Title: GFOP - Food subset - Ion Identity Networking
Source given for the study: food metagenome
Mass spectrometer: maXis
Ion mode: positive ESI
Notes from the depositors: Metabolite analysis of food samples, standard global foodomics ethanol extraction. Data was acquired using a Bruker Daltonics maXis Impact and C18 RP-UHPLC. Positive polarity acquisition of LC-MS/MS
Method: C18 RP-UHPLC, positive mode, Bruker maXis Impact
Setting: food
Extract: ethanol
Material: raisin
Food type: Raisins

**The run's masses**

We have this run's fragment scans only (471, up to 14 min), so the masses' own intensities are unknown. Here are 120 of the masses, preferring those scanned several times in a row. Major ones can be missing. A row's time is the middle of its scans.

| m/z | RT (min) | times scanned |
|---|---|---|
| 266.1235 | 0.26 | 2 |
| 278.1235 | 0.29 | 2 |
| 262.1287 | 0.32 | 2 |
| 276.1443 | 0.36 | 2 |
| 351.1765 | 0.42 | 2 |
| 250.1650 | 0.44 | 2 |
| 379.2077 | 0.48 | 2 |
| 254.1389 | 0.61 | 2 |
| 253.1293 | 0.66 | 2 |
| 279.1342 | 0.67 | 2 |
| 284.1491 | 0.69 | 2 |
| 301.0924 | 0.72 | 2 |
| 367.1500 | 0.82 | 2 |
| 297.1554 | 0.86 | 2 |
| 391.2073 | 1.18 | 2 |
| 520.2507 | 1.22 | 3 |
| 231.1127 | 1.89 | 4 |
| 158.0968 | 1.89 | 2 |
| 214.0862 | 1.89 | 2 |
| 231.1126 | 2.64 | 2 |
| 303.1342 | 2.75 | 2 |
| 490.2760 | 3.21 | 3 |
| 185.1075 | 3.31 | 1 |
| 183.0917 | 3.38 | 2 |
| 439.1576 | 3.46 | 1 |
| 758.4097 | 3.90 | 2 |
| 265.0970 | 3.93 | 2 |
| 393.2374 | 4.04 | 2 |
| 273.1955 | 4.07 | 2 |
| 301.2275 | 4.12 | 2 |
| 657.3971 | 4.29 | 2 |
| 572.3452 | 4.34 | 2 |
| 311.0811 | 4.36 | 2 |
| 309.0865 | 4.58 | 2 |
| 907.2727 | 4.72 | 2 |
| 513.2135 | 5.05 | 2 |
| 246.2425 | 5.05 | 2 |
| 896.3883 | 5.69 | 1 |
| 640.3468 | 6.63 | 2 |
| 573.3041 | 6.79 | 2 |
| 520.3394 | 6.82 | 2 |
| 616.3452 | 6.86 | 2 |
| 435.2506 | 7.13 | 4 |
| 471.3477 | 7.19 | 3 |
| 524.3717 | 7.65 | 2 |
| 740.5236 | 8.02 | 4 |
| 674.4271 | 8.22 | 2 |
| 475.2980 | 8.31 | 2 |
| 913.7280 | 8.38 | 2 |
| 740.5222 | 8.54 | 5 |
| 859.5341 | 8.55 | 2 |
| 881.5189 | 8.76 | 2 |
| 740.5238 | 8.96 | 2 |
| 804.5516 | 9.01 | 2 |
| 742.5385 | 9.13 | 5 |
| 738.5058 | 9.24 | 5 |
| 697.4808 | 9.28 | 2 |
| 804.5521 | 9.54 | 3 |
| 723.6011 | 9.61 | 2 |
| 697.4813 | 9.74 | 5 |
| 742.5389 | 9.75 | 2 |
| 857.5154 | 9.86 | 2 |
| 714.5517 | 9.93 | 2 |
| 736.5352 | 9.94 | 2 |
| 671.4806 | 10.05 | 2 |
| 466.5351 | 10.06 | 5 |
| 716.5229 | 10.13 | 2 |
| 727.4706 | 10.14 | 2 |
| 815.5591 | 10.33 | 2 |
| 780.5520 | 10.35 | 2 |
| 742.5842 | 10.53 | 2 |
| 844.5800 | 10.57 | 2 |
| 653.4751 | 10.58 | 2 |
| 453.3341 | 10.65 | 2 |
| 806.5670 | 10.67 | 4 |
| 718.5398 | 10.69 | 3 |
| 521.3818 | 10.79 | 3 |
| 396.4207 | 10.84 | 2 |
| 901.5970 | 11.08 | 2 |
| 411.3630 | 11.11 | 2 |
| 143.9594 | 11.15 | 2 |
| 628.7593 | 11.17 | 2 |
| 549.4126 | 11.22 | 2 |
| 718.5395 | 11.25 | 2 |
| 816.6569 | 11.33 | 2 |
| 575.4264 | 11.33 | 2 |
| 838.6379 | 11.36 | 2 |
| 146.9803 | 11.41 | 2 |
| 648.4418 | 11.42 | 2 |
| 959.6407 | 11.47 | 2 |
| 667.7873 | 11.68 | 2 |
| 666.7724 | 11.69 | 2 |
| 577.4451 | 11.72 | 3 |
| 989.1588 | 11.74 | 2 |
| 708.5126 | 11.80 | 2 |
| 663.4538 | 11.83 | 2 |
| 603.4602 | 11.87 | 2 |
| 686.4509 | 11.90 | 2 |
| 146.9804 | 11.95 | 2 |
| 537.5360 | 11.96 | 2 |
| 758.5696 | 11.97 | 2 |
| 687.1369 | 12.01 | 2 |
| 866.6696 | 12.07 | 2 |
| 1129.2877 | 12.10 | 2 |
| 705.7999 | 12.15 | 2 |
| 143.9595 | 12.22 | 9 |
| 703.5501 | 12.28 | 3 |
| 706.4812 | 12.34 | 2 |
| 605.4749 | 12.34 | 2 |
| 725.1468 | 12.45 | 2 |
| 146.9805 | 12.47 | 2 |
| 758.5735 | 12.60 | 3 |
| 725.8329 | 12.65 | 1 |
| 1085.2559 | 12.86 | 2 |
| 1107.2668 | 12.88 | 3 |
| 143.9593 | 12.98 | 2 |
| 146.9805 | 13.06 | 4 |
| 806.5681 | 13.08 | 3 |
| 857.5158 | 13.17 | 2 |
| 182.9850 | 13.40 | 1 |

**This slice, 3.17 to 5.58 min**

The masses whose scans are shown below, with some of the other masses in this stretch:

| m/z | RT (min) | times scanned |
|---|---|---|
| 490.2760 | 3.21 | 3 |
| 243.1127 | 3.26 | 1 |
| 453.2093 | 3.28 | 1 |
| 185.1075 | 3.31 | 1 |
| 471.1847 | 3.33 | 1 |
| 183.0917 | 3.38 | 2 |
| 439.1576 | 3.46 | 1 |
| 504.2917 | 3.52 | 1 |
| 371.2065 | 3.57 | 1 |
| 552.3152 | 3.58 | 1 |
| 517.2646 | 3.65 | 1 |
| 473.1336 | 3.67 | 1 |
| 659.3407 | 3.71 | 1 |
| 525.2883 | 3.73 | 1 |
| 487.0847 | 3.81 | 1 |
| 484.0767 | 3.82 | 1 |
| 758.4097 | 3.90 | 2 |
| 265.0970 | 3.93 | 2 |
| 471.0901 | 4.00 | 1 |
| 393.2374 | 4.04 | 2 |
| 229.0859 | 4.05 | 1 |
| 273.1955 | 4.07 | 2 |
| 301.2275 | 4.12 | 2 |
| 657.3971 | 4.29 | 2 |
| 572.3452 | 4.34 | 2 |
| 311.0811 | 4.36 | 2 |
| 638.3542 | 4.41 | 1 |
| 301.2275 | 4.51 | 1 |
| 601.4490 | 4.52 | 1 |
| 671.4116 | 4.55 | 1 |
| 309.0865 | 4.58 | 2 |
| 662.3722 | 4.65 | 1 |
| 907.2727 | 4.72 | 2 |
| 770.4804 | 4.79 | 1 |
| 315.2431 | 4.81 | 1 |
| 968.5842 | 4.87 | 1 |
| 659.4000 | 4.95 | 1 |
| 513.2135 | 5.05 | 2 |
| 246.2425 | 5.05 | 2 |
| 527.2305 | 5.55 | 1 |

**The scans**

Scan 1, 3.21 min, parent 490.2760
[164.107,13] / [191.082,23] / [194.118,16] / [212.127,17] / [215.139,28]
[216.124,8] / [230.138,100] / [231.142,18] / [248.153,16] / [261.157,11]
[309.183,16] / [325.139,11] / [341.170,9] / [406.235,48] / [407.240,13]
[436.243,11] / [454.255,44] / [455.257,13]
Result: Ion C22H40N3O9+, likely [M+H]+ of C22H39N3O9; structure open. Class: Carboxylic acids and derivatives.
Assigned peaks:
- 164.107 = C10H14NO+
- 191.082 = C10H11N2O2+
- 194.118 = C11H16NO2+
- 215.139 = C10H19N2O3+
- 216.124 = C10H18NO4+
- 230.138 = C11H20NO4+
- 248.153 = C14H20N2O2+•
- 309.183 = C19H23N3O+•
- 341.170 = C16H25N2O6+
- 406.235 = C21H32N3O5+
- 436.243 = C22H34N3O6+ loss of 3 H2O
- 454.255 = C22H36N3O7+ loss of 2 H2O

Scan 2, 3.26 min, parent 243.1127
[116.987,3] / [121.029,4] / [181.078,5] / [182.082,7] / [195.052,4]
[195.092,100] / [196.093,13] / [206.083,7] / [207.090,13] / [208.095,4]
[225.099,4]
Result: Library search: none. Tentative formulas, best first: C14H15N2O2+, score 0.88. If right, neutral C14H14N2O2, [M+H]+. Assuming C14H15N2O2+: fragment formulas: 195.092 C13H11N2+, 121.029 C7H5O2+.

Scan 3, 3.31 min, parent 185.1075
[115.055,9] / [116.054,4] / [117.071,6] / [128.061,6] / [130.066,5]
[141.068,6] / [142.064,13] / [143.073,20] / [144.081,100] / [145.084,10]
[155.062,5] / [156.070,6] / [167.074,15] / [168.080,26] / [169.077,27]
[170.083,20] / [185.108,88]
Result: Ion formula C12H13N2+; adduct and structure open. Class: Harmala alkaloids.
Assigned peaks:
- 115.055 = C9H7+ loss of C3H6N2
- 117.071 = C9H9+ loss of C3H4N2
- 130.066 = C9H8N+ loss of C3H5N
- 143.073 = C10H9N+•
- 144.081 = C10H10N+ loss of C2H3N
- 167.074 = C12H9N+•
- 168.080 = C12H10N+ loss of NH3
- 169.077 = C11H9N2+ loss of CH4
- 185.108 = C12H13N2+ precursor

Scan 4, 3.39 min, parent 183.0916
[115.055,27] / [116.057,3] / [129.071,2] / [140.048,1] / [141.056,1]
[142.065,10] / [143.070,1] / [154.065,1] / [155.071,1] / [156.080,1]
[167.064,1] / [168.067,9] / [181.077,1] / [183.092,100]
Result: Tentative composition C12H11N2+. The call may need more than this one scan.
Assigned peaks:
- 115.055 = C9H7+ loss of C3H4N2
- 142.065 = C10H8N+ loss of C2H3N
- 183.092 = C12H11N2+ precursor

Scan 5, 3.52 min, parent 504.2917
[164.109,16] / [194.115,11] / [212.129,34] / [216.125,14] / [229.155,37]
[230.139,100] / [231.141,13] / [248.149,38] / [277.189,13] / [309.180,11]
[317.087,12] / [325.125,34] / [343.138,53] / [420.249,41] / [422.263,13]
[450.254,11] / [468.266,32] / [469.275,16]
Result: Ion C23H42N3O9+, likely [M+H]+ of C23H41N3O9; structure open. Class: Carboxylic acids and derivatives.
Assigned peaks:
- 212.129 = C11H18NO3+
- 229.155 = C11H21N2O3+
- 230.139 = C11H20NO4+
- 248.149 = C11H22NO5+
- 317.087 = C13H17O9+
- 325.125 = C11H21N2O9+
- 343.138 = C14H21N3O7+•
- 420.249 = C22H34N3O5+

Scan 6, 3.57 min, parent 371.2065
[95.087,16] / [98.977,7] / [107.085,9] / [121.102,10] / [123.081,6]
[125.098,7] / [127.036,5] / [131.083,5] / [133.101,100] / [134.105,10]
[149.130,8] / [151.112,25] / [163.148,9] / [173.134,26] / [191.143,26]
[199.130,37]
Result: Ion C19H31O7+, likely [M+H]+ of C19H30O7; structure open.
Assigned peaks:
- 95.087 = C7H11+
- 107.085 = C8H11+
- 121.102 = C9H13+
- 123.081 = C8H11O+
- 133.101 = C10H13+
- 151.112 = C10H15O+
- 163.148 = C12H19+
- 173.134 = C13H17+
- 191.143 = C13H19O+

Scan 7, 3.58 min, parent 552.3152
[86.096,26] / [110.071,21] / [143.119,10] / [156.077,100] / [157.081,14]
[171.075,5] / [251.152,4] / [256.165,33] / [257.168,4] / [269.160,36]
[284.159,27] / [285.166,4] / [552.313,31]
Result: Ion formula C25H42N7O7+; adduct and structure open. Class: Polypeptides.
Assigned peaks:
- 86.096 = C5H12N+
- 110.071 = C5H8N3+
- 156.077 = C6H10N3O2+
- 256.165 = C10H20N6O2+•
- 269.160 = C11H25O7+
- 552.313 = C25H42N7O7+ precursor

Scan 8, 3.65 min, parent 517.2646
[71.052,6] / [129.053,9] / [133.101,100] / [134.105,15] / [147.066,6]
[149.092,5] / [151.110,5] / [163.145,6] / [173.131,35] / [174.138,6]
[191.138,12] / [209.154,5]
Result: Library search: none. No formula scored well. Small ions: 149.092 C5H13N2O3+, 147.066 C6H11O4+, 133.101 C10H13+.

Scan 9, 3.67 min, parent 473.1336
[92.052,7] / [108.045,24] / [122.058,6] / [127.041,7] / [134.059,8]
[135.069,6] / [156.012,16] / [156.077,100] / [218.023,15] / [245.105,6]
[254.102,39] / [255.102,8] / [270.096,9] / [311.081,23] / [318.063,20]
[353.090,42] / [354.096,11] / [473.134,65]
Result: Ion C18H25N4O9S+, likely [M+H]+ of C18H24N4O9S; structure open.
Assigned peaks:
- 108.045 = C6H6NO+
- 156.012 = C6H6NO2S+
- 156.077 = C6H10N3O2+
- 254.102 = C10H14N4O4+•
- 270.096 = C16H16NOS+
- 311.081 = C12H15N4O4S+
- 318.063 = C10H14N4O6S+•
- 473.134 = C18H25N4O9S+ precursor
Possible structures for C18H24N4O9S [M+H]+ (probability):
- 18% COc1cc(NS(=O)(=O)c2ccc(NC3OC(CO)C(O)C(O)C3O)cc2)nc(OC)n1 (in silico)
- 82% not listed

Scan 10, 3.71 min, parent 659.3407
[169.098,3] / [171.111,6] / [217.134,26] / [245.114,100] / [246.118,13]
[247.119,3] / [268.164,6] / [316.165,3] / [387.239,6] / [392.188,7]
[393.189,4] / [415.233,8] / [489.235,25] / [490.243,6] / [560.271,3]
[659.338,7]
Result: [M+H]+ of C32H46N6O9; probably CC(NC(=O)C(N)C(C)C)C(=O)N1CCCC1C(=O)NC(Cc1ccccc1)C(=O)N1CCCC1C(=O)NC(CCC(=O)O)C(=O)O or a near isomer. Class: Carboxylic acids and derivatives.
Assigned peaks:
- 217.134 = C13H17N2O+
- 245.114 = C10H17N2O5+
- 415.233 = C21H35O8+
- 489.235 = C24H33N4O7+
- 490.243 = C26H36NO8+
- 659.338 = C32H47N6O9+ precursor

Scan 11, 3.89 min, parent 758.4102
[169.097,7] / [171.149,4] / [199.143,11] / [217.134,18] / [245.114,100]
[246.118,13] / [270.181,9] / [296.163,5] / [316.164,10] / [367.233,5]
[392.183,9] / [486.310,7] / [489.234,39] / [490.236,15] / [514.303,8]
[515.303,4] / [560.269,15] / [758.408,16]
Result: Ion C37H56N7O10+, likely [M+H]+ of C37H55N7O10; structure open. Class: Carboxylic acids and derivatives.
Assigned peaks:
- 169.097 = C8H13N2O2+
- 171.149 = C9H19N2O+
- 217.134 = C13H17N2O+
- 245.114 = C10H17N2O5+
- 270.181 = C13H24N3O3+
- 296.163 = C15H18N7+
- 489.234 = C24H33N4O7+
- 560.269 = C22H38N7O10+
- 758.408 = C37H56N7O10+ precursor
Possible structures for C37H55N7O10 [M+H]+ (probability):
- 12% CC(NC(=O)C(NC(=O)C(N)C(C)C)C(C)C)C(=O)N1CCCC1C(=O)NC(Cc1ccccc1)C(=O)N1CCCC1C(=O)NC(CCC(=O)O)C(=O)O (in silico)
- 88% not listed

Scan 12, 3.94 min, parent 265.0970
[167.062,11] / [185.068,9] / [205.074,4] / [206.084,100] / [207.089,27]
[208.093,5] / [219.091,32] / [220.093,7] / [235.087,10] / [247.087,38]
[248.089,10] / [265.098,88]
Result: Tentative composition C16H13N2O2+. The call may need more than this one scan.
Assigned peaks:
- 206.084 = C14H10N2+•
- 235.087 = C15H11N2O+ loss of CH2O
- 247.087 = C16H11N2O+ loss of H2O
- 265.098 = C16H13N2O2+ precursor
Possible structures for C16H12N2O2 [M+H]+ (probability):
- 29% Perlolyrine, OCc1ccc(-c2nccc3c2[nH]c2ccccc23)o1
- 19% [2-(9H-pyrido[3,4-b]indol-1-yl)furan-3-yl]methanol, OCc1ccoc1-c1nccc2c1[nH]c1ccccc12
- 5% OCc1ccc(-c2nccc3[nH]c4ccccc4c23)o1
- 47% not listed

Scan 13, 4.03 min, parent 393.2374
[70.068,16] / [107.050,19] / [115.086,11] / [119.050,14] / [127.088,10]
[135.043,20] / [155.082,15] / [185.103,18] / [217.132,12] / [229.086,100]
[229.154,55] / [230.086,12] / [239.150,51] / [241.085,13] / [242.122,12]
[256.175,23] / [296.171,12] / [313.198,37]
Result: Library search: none. No formula scored well. Small ions: 155.082 C7H11N2O2+, 115.086 C5H11N2O+, 107.050 C7H7O+.

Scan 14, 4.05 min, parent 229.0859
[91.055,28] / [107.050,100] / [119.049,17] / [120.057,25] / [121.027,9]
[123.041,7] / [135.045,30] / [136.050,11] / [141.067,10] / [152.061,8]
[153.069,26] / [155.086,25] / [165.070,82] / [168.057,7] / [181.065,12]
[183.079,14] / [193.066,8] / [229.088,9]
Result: Ion formula C14H13O3+; adduct and structure open. Class: Stilbenes.
Assigned peaks:
- 91.055 = C7H7+
- 107.050 = C7H7O+
- 119.049 = C8H7O+
- 120.057 = C8H8O+•
- 135.045 = C8H7O2+ loss of C6H6O
- 155.086 = C12H11+ loss of C2H2O3
- 165.070 = C13H9+ loss of CH2O2 + H2O
- 181.065 = C13H9O+ loss of CH4O2
- 229.088 = C14H13O3+ precursor

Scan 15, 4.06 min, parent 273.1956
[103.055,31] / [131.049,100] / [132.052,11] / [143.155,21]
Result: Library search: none. Tentative formulas, best first: C17H25N2O+, score 0.85. If right, neutral C17H24N2O, [M+H]+. Assuming C17H25N2O+: assigned ions: 143.155 C8H19N2+, 131.049 C9H7O+, 103.055 C8H7+.

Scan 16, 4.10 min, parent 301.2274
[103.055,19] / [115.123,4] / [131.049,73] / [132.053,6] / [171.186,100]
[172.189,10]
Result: Ion C19H29N2O+, likely [M+H]+ of C19H28N2O; structure open.
Assigned peaks:
- 103.055 = C8H7+
- 115.123 = C6H15N2+
- 131.049 = C9H7O+
- 171.186 = C10H23N2+
Possible structures for C19H28N2O [M+H]+ (probability):
- 14% CC(C)C1CN(C(=O)C=Cc2ccccc2)C(C(C)C)CN1 (in silico)
- 86% not listed

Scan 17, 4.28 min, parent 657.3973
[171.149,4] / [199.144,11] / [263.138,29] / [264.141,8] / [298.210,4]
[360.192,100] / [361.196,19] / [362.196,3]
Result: [M+H]+ of C34H52N6O7; probably CC(C)C(N)C(=O)NC(C(=O)NC(C(=O)N1CCCC1C(=O)N1CCCC1C(=O)NC(Cc1ccccc1)C(=O)O)C(C)C)C(C)C or a near isomer.
Assigned peaks:
- 171.149 = C9H19N2O+
- 199.144 = C10H19N2O2+
- 298.210 = C10H28N5O5+
- 360.192 = C19H26N3O4+

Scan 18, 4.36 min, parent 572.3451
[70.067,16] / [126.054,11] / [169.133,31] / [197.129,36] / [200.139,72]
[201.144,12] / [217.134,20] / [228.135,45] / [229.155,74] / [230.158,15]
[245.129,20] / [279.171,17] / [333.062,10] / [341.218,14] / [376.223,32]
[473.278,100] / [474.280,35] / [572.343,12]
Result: [M+H]+ of C30H45N5O6; a weak lead is CC(C)CC(NC(=O)C(Cc1ccccc1)NC(=O)C1CCCN1C(=O)C1CCCN1C(=O)C(N)C(C)C)C(=O)O or something close to it.
Assigned peaks:
- 169.133 = C9H17N2O+
- 197.129 = C10H17N2O2+
- 200.139 = C9H18N3O2+
- 217.134 = C13H17N2O+
- 228.135 = C10H18N3O3+
- 229.155 = C11H21N2O3+
- 245.129 = C14H17N2O2+
- 279.171 = C15H23N2O3+
- 341.218 = C16H29N4O4+
- 376.223 = C20H30N3O4+
- 473.278 = C25H37N4O5+ loss of C5H9NO
- 572.343 = C30H46N5O6+ precursor
Possible structures for C30H45N5O6 [M+H]+ (probability):
- 18% CC(C)CC(NC(=O)C(Cc1ccccc1)NC(=O)C1CCCN1C(=O)C1CCCN1C(=O)C(N)C(C)C)C(=O)O
- 4% CCC(C)C(NC(=O)C(Cc1ccccc1)NC(=O)C1CCCN1C(=O)C1CCCN1C(=O)C(N)C(C)C)C(=O)O (in silico)
- 3% CC(C)CC(NC(=O)C1CCCN1C(=O)C(Cc1ccccc1)NC(=O)C1CCCN1C(=O)C(N)C(C)C)C(=O)O (in silico)
- 75% not listed

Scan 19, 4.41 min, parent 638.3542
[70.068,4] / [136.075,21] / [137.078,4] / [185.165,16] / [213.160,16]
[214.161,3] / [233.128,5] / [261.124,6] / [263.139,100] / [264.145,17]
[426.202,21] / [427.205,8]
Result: Ion C34H48N5O7+, likely [M+H]+ of C34H47N5O7; structure open. Class: Polypeptides.
Assigned peaks:
- 136.075 = C8H10NO+
- 185.165 = C10H21N2O+
- 213.160 = C11H21N2O2+
- 233.128 = C13H17N2O2+
- 261.124 = C14H17N2O3+
- 263.139 = C14H19N2O3+
- 426.202 = C23H28N3O5+

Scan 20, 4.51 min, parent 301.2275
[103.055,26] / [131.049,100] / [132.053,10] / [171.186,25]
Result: Ion formula C19H29N2O+; adduct and structure open. Class: Cinnamic acids and derivatives.
Assigned peaks:
- 103.055 = C8H7+
- 131.049 = C9H7O+
- 171.186 = C10H23N2+

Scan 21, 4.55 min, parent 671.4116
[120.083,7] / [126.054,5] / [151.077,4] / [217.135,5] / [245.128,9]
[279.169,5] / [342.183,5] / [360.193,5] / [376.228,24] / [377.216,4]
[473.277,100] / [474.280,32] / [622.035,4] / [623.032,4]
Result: [M+H]+ of C35H54N6O7; a weak lead is CC(C)CC(NC(=O)C(Cc1ccccc1)NC(=O)C1CCCN1C(=O)C1CCCN1C(=O)C(NC(=O)C(N)C(C)C)C(C)C)C(=O)O or something close to it.
Assigned peaks:
- 126.054 = C6H8NO2+
- 360.193 = C19H26N3O4+
- 376.228 = C25H30NO2+
- 473.277 = C25H37N4O5+

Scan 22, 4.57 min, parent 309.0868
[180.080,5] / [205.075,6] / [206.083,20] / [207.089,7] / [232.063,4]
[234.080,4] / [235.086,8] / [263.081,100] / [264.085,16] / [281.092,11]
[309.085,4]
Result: [M+H]+ of C17H12N2O4, probably Flazin, O=C(O)c1cc2c([nH]c3ccccc32)c(-c2ccc(CO)o2)n1. Class: Harmala alkaloids.
Assigned peaks:
- 206.083 = C14H10N2+•
- 235.086 = C15H11N2O+ loss of C2H2O3
- 263.081 = C16H11N2O2+ loss of CH2O2
- 281.092 = C16H13N2O3+ loss of CO
- 309.085 = C17H13N2O4+ precursor
Possible structures for C17H12N2O4 [M+H]+ (probability):
- 81% Flazin, O=C(O)c1cc2c([nH]c3ccccc32)c(-c2ccc(CO)o2)n1
- 19% not listed

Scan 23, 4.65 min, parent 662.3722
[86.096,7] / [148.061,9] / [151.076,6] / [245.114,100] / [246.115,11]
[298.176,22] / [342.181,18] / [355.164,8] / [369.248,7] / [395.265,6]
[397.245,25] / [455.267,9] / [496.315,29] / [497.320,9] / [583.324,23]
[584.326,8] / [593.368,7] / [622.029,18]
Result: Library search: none. No formula scored well. Small ions: 151.076 C9H11O2+, 148.061 C5H10NO4+, 86.096 C5H12N+.

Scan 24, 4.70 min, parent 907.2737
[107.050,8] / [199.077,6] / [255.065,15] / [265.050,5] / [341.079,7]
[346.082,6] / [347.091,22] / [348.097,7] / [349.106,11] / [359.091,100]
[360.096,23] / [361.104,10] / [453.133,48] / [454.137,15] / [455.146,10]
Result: Ion C56H43O12+, likely [M+H]+ of C56H42O12; structure open. Class: 2-arylbenzofuran flavonoids.
Assigned peaks:
- 107.050 = C7H7O+
- 255.065 = C15H11O4+
- 265.050 = C16H9O4+
- 347.091 = C21H15O5+
- 349.106 = C21H17O5+
- 359.091 = C22H15O5+
- 453.133 = C28H21O6+
Possible structures for C56H42O12 [M+H]+ (probability):
- 23% Hopeaphenol, Oc1ccc(C2Oc3cc(O)cc4c3C2c2cc(O)cc(O)c2C(c2ccc(O)cc2)C4C2c3cc(O)cc4c3C(c3cc(O)cc(O)c3C2c2ccc(O)cc2)C(c2ccc(O)cc2)O4)cc1
- 11% Oc1ccc(C2Oc3cc(O)cc(C=Cc4ccc(OC5c6cc(O)cc7c6C(c6cc(O)cc(O)c6C5c5ccc(O)cc5)C(c5ccc(O)cc5)O7)cc4)c3C2c2cc(O)cc(O)c2)cc1
- 5% Oc1ccc(C2Oc3cc(O)cc4c3C2c2cc(O)cc(O)c2C(c2ccc(O)cc2)C4c2cc(C=C3c4cc(O)cc(O)c4C(c4cc(O)cc(O)c4)C3c3ccc(O)cc3)ccc2O)cc1
- 5% Oc1ccc(C2Oc3cc(O)c4c5c3C2c2cc(O)cc(O)c2C(c2ccc(O)cc2)C5c2c(O)cc(O)c3c2C(C4c2ccc(O)cc2)C(c2cc(O)cc(O)c2)C3c2ccc(O)cc2)cc1
- 5% Oc1ccc(C2Oc3cc(O)cc4c3C2c2cc(O)cc(O)c2C(c2ccc(O)cc2)C4c2cc(C3c4c(O)cc(O)cc4C4c5c(O)cc(O)cc5C3C4c3ccc(O)cc3)ccc2O)cc1
- 51% not listed

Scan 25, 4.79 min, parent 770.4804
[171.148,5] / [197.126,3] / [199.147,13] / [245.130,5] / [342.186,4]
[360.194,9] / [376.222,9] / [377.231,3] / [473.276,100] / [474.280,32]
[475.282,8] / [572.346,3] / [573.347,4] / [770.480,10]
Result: Ion C40H64N7O8+, likely [M+H]+ of C40H63N7O8; structure open. Class: Polypeptides.
Assigned peaks:
- 245.130 = C14H17N2O2+
- 473.276 = C25H37N4O5+
- 770.480 = C40H64N7O8+ precursor
Possible structures for C40H63N7O8 [M+H]+ (probability):
- 15% CC(C)CC(NC(=O)C(Cc1ccccc1)NC(=O)C1CCCN1C(=O)C1CCCN1C(=O)C(NC(=O)C(NC(=O)C(N)C(C)C)C(C)C)C(C)C)C(=O)O (in silico)
- 85% not listed

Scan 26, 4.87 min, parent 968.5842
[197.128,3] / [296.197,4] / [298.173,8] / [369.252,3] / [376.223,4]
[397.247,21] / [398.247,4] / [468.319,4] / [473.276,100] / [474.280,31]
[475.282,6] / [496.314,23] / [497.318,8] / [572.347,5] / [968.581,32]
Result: [M+H]+ of C49H77N9O11; a weak lead is CC(C)CC(NC(=O)C(Cc1ccccc1)NC(=O)C1CCCN1C(=O)C1CCCN1C(=O)C(NC(=O)C(NC(=O)C(NC(=O)C1CCCN1C(=O)C(N)C(C)O)C(C)C)C(C)C)C(C)C)C(=O)O or something close to it.
Assigned peaks:
- 296.197 = C15H26N3O3+
- 968.581 = C49H78N9O11+ precursor
Possible structures for C49H77N9O11 [M+H]+ (probability):
- 38% CC(C)CC(NC(=O)C(Cc1ccccc1)NC(=O)C1CCCN1C(=O)C1CCCN1C(=O)C(NC(=O)C(NC(=O)C(NC(=O)C1CCCN1C(=O)C(N)C(C)O)C(C)C)C(C)C)C(C)C)C(=O)O
- 62% not listed

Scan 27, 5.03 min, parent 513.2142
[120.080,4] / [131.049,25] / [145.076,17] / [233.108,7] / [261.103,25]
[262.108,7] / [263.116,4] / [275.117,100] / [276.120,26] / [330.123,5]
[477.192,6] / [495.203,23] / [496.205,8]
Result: Ion C29H29N4O5+, likely [M+H]+ of C29H28N4O5; structure open.

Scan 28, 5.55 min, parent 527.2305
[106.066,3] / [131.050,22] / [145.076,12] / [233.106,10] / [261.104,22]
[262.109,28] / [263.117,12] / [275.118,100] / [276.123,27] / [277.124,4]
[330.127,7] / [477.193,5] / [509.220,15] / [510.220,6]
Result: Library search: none. Tentative formulas, best first: C29H36ClN2O5+, score 0.14. Precursor loses H2O to 509.220. Small ions: 145.076 C9H9N2+.

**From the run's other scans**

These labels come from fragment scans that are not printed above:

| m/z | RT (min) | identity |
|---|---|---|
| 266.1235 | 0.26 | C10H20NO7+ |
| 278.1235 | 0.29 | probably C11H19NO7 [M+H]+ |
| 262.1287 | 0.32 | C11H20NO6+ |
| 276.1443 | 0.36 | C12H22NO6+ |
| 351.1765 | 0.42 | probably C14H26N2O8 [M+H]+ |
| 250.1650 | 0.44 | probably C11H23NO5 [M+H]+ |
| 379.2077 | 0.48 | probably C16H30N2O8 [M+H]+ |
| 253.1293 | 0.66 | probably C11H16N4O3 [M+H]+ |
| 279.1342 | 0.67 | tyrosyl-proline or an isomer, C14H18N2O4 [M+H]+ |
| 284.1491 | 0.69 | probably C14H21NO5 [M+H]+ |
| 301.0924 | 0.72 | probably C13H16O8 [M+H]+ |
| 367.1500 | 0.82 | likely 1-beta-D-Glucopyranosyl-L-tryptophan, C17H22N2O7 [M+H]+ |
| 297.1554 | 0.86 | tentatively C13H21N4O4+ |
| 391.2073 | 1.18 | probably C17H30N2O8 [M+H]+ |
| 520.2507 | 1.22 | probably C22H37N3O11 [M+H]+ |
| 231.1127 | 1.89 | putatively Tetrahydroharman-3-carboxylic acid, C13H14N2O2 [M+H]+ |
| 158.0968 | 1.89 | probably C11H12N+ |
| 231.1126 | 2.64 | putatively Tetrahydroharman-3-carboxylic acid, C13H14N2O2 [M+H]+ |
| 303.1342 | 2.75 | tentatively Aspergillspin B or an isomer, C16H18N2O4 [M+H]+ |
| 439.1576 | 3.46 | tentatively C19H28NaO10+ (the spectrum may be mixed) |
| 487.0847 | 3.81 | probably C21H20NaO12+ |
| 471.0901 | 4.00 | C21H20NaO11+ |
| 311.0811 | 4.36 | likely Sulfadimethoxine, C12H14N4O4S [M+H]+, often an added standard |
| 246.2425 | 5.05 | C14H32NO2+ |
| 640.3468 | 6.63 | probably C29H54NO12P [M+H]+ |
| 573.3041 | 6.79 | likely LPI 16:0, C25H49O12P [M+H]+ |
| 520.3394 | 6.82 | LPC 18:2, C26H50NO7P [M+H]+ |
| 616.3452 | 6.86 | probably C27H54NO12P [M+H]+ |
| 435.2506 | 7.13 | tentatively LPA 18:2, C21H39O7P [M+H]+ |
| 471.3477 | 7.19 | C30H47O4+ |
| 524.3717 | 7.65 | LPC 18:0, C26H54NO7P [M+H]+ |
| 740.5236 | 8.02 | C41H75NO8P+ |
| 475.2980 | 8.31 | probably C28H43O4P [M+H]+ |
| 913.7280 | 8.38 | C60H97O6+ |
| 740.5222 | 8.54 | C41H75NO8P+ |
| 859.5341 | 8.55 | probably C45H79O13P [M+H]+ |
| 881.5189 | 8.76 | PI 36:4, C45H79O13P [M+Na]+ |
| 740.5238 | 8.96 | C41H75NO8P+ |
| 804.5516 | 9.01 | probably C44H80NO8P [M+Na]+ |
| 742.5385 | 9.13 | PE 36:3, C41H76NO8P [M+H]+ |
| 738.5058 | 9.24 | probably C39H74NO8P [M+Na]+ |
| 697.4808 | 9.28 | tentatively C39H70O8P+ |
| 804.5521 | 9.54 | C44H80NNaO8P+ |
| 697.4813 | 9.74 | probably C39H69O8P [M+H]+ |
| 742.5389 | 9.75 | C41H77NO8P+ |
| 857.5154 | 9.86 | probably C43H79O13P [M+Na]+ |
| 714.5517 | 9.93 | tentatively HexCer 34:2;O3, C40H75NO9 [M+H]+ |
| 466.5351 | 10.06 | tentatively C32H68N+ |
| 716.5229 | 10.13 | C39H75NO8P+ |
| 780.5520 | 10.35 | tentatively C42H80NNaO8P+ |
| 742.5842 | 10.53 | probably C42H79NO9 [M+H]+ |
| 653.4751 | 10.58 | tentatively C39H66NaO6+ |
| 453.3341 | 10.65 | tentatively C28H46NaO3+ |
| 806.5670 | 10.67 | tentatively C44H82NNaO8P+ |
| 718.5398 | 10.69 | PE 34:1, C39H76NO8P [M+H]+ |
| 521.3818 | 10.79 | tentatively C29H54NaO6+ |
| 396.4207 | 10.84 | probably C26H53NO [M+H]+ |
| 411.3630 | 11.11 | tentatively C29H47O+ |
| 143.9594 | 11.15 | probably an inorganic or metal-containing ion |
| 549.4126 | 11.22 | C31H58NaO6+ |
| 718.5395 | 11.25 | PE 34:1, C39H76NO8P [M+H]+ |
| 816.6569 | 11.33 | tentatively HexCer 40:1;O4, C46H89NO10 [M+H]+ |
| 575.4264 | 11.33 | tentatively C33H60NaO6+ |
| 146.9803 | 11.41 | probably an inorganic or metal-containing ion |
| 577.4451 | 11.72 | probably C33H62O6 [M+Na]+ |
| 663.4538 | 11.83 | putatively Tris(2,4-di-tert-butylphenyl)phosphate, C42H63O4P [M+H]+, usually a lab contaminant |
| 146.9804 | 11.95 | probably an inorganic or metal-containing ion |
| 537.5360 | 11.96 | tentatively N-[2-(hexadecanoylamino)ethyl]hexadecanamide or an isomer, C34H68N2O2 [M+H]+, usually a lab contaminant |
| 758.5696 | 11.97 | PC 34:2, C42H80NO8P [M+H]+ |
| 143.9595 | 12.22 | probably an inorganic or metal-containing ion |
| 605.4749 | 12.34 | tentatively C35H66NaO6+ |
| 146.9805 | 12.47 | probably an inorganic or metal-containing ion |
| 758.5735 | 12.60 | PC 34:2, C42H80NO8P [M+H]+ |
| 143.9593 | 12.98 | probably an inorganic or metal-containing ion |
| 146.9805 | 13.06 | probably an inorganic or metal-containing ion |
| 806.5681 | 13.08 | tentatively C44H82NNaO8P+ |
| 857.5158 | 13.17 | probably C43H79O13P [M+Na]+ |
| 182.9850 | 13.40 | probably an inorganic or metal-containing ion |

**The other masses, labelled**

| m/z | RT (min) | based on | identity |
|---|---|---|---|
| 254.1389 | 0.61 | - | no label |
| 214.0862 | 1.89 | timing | probably [M+H-NH3]+ of the molecule that gives 231.1127 (putatively Tetrahydroharman-3-carboxylic acid) |
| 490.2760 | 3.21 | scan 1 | probably C22H39N3O9 [M+H]+ |
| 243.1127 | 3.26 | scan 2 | no label |
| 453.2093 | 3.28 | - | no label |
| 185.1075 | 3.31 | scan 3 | C12H13N2+ |
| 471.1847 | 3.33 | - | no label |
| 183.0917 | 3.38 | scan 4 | tentatively C12H11N2+ |
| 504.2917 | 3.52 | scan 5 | probably C23H41N3O9 [M+H]+ |
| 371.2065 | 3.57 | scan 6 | probably C19H30O7 [M+H]+ |
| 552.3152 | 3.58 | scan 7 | C25H42N7O7+ |
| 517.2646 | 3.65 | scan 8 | no label |
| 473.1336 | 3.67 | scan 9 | probably C18H24N4O9S [M+H]+ |
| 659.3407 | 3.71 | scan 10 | likely CC(NC(=O)C(N)C(C)C)C(=O)N1CCCC1C(=O)NC(Cc1ccccc1)C(=O)N1CCCC1C(=O)NC(CCC(=O)O)C(=O)O or an isomer, C32H46N6O9 [M+H]+ |
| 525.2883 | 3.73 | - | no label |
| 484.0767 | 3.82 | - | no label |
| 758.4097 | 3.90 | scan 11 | probably C37H55N7O10 [M+H]+ |
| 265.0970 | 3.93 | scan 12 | tentatively C16H13N2O2+ |
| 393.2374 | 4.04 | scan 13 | no label |
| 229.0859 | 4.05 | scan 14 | C14H13O3+ |
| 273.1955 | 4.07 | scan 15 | no label |
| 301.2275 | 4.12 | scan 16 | probably C19H28N2O [M+H]+ |
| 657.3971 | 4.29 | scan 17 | likely CC(C)C(N)C(=O)NC(C(=O)NC(C(=O)N1CCCC1C(=O)N1CCCC1C(=O)NC(Cc1ccccc1)C(=O)O)C(C)C)C(C)C or an isomer, C34H52N6O7 [M+H]+ |
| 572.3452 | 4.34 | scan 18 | tentatively CC(C)CC(NC(=O)C(Cc1ccccc1)NC(=O)C1CCCN1C(=O)C1CCCN1C(=O)C(N)C(C)C)C(=O)O or an isomer, C30H45N5O6 [M+H]+ |
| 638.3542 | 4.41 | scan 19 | probably C34H47N5O7 [M+H]+ |
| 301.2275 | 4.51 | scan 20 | C19H29N2O+ |
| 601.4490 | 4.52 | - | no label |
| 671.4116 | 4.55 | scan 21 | tentatively CC(C)CC(NC(=O)C(Cc1ccccc1)NC(=O)C1CCCN1C(=O)C1CCCN1C(=O)C(NC(=O)C(N)C(C)C)C(C)C)C(=O)O or an isomer, C35H54N6O7 [M+H]+ |
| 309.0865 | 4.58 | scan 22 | likely Flazin, C17H12N2O4 [M+H]+ |
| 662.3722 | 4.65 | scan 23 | no label |
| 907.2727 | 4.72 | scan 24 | probably C56H42O12 [M+H]+ |
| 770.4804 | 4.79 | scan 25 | probably C40H63N7O8 [M+H]+ |
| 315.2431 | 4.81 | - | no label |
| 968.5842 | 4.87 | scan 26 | tentatively CC(C)CC(NC(=O)C(Cc1ccccc1)NC(=O)C1CCCN1C(=O)C1CCCN1C(=O)C(NC(=O)C(NC(=O)C(NC(=O)C1CCCN1C(=O)C(N)C(C)O)C(C)C)C(C)C)C(C)C)C(=O)O or an isomer, C49H77N9O11 [M+H]+ |
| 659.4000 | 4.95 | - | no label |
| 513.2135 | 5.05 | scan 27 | probably C29H28N4O5 [M+H]+ |
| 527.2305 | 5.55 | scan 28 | no label |
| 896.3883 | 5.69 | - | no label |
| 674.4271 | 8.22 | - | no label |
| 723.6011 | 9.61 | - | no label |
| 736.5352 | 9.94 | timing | probably [M+Na]+ of the molecule that gives 714.5517 (tentatively HexCer 34:2;O3) |
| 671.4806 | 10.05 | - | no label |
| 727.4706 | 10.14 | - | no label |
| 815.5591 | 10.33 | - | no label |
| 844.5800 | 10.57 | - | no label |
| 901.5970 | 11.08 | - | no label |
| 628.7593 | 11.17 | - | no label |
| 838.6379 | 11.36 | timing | probably [M+Na]+ of the molecule that gives 816.6569 (tentatively HexCer 40:1;O4) |
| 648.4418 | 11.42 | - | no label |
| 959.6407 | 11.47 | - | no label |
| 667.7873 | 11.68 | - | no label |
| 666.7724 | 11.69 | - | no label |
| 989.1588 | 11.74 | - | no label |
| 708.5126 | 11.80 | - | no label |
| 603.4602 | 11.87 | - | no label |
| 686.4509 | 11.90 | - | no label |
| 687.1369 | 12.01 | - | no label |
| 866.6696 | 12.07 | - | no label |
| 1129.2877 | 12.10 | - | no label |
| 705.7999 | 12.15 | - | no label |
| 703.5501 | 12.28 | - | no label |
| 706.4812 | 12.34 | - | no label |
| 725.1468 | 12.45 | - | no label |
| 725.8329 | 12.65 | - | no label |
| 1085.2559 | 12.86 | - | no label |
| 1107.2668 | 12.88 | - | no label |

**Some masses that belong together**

- At 1.89 min, 2 masses probably come from one molecule, putatively Tetrahydroharman-3-carboxylic acid (C13H14N2O2): 231.1127 [M+H]+ and 214.0862 [M+H-NH3]+.
- At 9.93 min, 2 masses probably come from one molecule, tentatively HexCer 34:2;O3 (C40H75NO9): 714.5517 [M+H]+ and 736.5352 [M+Na]+.
- At 11.33 min, 2 masses probably come from one molecule, tentatively HexCer 40:1;O4 (C46H89NO10): 816.6569 [M+H]+ and 838.6379 [M+Na]+.